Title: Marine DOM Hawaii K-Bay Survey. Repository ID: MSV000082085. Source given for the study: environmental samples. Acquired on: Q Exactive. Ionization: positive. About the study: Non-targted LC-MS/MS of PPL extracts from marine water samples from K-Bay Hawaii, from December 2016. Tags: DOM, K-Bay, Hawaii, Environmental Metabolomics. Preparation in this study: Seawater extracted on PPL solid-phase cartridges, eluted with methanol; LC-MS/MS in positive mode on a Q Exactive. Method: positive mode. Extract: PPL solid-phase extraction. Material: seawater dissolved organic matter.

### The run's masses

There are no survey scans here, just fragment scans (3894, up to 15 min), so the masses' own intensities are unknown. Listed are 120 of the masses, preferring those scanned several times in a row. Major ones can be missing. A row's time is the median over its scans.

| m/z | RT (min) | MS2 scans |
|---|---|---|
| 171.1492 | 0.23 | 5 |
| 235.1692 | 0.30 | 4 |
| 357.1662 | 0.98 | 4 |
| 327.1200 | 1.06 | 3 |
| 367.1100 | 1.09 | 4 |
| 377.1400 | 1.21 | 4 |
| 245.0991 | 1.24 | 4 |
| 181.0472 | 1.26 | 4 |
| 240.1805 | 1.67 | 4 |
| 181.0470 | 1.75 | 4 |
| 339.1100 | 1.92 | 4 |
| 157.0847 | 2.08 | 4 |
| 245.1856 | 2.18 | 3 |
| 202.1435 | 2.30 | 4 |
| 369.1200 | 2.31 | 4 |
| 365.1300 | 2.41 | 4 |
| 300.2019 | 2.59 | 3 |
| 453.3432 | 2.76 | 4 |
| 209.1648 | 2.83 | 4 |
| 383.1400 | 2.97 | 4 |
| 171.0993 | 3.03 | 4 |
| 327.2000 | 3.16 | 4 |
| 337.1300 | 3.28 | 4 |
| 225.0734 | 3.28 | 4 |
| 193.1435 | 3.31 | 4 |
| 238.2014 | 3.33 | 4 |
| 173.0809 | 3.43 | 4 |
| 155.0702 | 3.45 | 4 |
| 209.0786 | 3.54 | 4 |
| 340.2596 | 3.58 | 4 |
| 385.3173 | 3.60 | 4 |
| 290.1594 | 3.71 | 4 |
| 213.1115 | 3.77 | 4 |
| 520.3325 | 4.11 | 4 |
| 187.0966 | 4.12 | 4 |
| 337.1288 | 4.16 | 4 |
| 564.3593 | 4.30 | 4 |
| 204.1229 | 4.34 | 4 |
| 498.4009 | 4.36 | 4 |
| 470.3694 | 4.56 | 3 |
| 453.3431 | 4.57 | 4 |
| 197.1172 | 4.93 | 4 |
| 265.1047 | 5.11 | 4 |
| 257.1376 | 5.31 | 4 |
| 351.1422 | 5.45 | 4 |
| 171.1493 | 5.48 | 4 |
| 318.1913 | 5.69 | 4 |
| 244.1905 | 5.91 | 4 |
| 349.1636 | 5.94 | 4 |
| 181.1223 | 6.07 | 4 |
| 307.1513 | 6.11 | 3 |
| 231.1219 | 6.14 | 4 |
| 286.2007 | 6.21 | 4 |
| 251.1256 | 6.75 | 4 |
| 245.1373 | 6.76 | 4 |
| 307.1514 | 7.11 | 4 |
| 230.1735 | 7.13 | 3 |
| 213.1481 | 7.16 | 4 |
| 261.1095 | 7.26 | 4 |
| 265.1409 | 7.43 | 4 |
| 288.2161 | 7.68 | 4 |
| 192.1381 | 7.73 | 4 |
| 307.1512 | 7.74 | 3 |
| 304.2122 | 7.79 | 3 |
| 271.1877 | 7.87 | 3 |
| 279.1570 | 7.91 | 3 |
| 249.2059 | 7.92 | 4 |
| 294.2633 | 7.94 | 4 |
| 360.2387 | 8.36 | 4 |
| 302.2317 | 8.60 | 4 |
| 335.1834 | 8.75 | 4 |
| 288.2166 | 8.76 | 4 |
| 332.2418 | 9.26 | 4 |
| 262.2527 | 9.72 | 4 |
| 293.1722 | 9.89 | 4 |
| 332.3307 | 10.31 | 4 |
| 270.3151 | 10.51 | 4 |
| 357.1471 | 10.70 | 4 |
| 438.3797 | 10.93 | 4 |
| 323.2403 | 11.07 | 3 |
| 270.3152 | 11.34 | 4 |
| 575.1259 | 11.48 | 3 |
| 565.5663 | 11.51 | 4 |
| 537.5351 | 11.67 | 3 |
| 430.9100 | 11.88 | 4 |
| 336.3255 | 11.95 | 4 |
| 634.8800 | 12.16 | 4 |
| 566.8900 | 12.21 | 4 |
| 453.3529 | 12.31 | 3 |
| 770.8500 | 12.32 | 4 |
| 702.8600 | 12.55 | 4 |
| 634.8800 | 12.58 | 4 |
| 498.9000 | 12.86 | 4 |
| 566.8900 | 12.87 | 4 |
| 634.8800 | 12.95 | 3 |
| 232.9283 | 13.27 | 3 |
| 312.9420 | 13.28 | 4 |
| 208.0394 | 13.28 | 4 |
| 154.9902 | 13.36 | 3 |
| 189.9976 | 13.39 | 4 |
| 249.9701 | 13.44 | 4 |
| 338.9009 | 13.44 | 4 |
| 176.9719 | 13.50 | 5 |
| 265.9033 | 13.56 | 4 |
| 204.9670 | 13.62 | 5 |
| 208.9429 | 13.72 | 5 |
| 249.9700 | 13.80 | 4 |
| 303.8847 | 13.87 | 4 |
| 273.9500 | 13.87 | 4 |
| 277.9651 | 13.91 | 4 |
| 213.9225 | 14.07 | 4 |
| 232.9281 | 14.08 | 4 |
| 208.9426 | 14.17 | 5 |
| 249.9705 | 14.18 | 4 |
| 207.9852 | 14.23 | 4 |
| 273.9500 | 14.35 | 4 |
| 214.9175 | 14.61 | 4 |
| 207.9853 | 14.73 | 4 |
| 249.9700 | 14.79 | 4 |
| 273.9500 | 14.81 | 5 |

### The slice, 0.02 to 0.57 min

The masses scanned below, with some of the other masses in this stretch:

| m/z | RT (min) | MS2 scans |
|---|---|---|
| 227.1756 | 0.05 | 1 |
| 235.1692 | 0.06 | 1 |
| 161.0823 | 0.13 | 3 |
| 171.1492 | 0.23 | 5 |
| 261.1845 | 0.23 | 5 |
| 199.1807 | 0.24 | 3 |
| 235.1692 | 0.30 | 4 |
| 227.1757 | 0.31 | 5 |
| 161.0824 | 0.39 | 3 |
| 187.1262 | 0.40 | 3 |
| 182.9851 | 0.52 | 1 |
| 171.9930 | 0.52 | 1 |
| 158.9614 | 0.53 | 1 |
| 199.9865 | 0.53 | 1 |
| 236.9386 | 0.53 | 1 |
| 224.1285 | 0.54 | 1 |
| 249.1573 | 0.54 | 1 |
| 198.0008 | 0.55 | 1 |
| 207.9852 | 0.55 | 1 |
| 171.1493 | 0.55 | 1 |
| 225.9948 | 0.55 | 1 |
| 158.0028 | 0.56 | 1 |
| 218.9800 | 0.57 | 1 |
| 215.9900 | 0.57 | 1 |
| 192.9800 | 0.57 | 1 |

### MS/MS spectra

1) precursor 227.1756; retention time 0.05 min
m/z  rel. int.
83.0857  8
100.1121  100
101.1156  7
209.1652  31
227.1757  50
The ion is C12H23N2O2+.
Peak formulas, by exact mass:
- 227.1757 precursor
- 209.1652 C12H21N2O+ (H2O lost)
- 100.1121 C6H14N+
- 83.0857 C6H11+

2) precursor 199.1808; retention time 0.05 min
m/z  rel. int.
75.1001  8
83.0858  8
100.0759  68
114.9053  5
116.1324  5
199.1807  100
Ion C11H23N2O+, likely [M+H]+ of C11H22N2O; structure open.
Structure candidates for C11H22N2O [M+H]+, most likely first:
- O=CNCCCCNC1CCCCC1 (in silico) (5%)
- 5-(cyclohexylamino)pentanamide, NC(=O)CCCCNC1CCCCC1 (3%)
- N-[3-(cyclohexylamino)propyl]acetamide, CC(=O)NCCCNC1CCCCC1 (in silico) (3%)
- none of these (89%)
Peak formulas, by exact mass:
- 199.1807 precursor
- 100.0759 C5H10NO+ (C6H13N lost)
- 83.0858 C6H11+

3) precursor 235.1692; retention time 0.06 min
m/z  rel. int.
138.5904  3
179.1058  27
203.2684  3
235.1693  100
Ion C15H23O2+, likely [M+H]+ of C15H22O2; structure open. A better scan would help confirm this.
Peak formulas, by exact mass:
- 235.1693 precursor
- 179.1058 C11H15O2+ (C4H8 lost)

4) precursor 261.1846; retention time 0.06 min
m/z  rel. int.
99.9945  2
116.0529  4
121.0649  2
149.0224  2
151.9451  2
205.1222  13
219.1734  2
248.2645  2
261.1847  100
Best ion formula, uncertain: C17H25O2+.
Peak formulas, by exact mass:
- 261.1847 precursor
- 219.1734 C15H23O+ (C2H2O lost)
- 205.1222 C13H17O2+ (C4H8 lost)
- 121.0649 C8H9O+

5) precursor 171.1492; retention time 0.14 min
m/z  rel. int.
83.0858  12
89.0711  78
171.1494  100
Ion C9H19N2O+, likely [M+H]+ of C9H18N2O; structure open.
Structure candidates for C9H18N2O [M+H]+, most likely first:
- 3-Cyclohexyl-1,1-dimethylurea, CN(C)C(=O)NC1CCCCC1 (24%)
- 1-Cyclohexyl-3-ethylurea, CCNC(=O)NC1CCCCC1 (5%)
- none of these (71%)
Peak formulas, by exact mass:
- 171.1494 precursor
- 89.0711 C3H9N2O+ (C6H10 lost)
- 83.0858 C6H11+ (C3H8N2O lost)

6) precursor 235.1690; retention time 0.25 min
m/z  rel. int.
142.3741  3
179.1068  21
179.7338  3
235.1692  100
Ion C15H23O2+, likely [M+H]+ of C15H22O2; structure open. A better scan would help confirm this.
Structure candidates for C15H22O2 [M+H]+, most likely first:
- 5-methoxy-2,3,4-trimethyl-6-(3-methylbut-2-enyl)phenol, COc1c(C)c(C)c(C)c(O)c1CC=C(C)C (15%)
- none of these (85%)
Peak formulas, by exact mass:
- 235.1692 precursor
- 179.1068 C11H15O2+ (C4H8 lost)

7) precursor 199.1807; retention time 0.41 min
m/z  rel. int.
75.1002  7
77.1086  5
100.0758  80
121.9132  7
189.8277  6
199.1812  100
Ion C11H23N2O+, likely [M+H]+ of C11H22N2O; structure open.
Peak formulas, by exact mass:
- 199.1812 precursor
- 100.0758 C5H10NO+ (C6H13N lost)

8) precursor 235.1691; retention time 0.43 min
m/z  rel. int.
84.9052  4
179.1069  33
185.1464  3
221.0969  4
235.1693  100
Ion C15H23O2+, likely [M+H]+ of C15H22O2; structure open.
Peak formulas, by exact mass:
- 235.1693 precursor
- 179.1069 C11H15O2+ (C4H8 lost)

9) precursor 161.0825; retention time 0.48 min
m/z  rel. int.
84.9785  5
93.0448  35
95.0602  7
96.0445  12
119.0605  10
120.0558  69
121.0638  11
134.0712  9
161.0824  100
The ion is C8H9N4+.
Peak formulas, by exact mass:
- 161.0824 precursor
- 134.0712 C7H8N3+ (HCN lost)
- 121.0638 C6H7N3+•
- 120.0558 C6H6N3+ (C2H3N lost)
- 119.0605 C7H7N2+ (CH2N2 lost)
- 95.0602 C5H7N2+ (C3H2N2 lost)
- 93.0448 C5H5N2+ (C3H4N2 lost)

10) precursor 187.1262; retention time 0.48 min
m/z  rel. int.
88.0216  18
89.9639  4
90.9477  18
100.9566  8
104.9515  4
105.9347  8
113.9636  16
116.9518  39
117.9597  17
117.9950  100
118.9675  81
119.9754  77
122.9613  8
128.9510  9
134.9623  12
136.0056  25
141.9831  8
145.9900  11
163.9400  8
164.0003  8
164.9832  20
The ion is C9H19N2S+. A better scan would help confirm this. Much of the strong signal is not assigned to this ion.

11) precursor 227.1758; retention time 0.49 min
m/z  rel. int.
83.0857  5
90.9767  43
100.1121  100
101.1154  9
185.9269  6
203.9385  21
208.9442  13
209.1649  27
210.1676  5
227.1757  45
Ion C12H23N2O2+, likely [M+H]+ of C12H22N2O2; structure open. A better scan would help confirm this.
Peak formulas, by exact mass:
- 227.1757 precursor
- 209.1649 C12H21N2O+ (H2O lost)
- 100.1121 C6H14N+
- 83.0857 C6H11+

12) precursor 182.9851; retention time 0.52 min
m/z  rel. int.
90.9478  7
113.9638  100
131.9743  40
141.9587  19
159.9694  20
Likely inorganic or metal-containing ion.

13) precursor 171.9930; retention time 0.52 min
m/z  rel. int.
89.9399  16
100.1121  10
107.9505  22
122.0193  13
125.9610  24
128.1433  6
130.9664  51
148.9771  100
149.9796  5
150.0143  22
Likely inorganic or metal-containing ion.

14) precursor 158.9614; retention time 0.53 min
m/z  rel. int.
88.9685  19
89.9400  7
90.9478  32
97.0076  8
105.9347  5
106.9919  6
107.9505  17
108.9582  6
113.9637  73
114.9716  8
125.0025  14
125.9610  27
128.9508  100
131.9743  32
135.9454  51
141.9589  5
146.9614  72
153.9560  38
Likely salt cluster ion.

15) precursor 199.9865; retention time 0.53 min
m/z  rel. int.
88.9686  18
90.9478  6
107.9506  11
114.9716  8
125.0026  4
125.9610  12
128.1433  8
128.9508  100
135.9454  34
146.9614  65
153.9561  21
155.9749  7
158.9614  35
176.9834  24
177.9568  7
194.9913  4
Likely inorganic or metal-containing ion.

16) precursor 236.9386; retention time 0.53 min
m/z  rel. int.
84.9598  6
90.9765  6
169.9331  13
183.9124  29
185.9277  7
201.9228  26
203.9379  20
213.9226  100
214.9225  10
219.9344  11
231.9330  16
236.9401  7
Likely inorganic or metal-containing ion.

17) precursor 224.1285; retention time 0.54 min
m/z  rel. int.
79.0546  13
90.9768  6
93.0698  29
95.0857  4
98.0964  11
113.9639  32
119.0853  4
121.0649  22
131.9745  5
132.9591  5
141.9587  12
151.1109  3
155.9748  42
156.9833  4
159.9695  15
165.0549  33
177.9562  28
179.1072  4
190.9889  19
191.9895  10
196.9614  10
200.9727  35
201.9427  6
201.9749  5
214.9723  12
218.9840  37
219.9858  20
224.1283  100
Best ion formula, uncertain: C12H18NO3+. Much of the strong signal is not assigned to this ion.

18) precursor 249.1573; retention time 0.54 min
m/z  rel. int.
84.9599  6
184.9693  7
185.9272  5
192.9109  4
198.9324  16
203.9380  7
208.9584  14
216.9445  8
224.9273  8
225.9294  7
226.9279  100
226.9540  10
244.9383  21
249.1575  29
Best ion formula, uncertain: C12H22N2NaO2+. This ion alone may not settle the call. Much of the strong signal is not assigned to this ion.

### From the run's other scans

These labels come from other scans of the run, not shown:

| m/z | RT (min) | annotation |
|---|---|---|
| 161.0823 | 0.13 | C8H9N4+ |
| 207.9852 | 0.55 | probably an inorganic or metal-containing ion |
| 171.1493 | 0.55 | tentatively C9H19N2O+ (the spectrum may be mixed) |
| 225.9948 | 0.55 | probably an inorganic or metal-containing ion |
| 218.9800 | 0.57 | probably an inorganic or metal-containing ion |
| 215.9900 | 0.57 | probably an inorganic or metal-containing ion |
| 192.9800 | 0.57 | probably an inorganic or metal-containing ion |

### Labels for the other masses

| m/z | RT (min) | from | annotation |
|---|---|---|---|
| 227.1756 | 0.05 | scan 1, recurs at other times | C12H23N2O2+ (perhaps background, or a peak's tail) |
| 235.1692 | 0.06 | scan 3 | probably C15H22O2 [M+H]+ |
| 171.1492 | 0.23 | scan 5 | probably C9H18N2O [M+H]+ |
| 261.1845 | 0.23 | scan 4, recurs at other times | tentatively C17H25O2+ (perhaps background, or a peak's tail) |
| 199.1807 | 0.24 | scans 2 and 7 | probably C11H22N2O [M+H]+ |
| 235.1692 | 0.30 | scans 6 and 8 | probably C15H22O2 [M+H]+ |
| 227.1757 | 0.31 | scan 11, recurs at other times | probably C12H22N2O2 [M+H]+ (perhaps background, or a peak's tail) |
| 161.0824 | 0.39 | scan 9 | C8H9N4+ |
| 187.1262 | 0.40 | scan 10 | probably C9H19N2S+ (the spectrum may be mixed) |
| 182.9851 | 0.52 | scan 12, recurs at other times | probably an inorganic or metal-containing ion (perhaps background, or a peak's tail) |
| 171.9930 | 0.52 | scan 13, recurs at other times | probably an inorganic or metal-containing ion (perhaps background, or a peak's tail) |
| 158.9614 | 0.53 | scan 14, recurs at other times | probably a salt cluster ion (perhaps background, or a peak's tail) |
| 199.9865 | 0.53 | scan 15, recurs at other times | probably an inorganic or metal-containing ion (perhaps background, or a peak's tail) |
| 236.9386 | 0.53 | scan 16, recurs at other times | probably an inorganic or metal-containing ion (perhaps background, or a peak's tail) |
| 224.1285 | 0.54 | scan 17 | tentatively C12H18NO3+ (the spectrum may be mixed) |
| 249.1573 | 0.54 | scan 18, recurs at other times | tentatively C12H22N2NaO2+ (the spectrum may be mixed) (perhaps background, or a peak's tail) |
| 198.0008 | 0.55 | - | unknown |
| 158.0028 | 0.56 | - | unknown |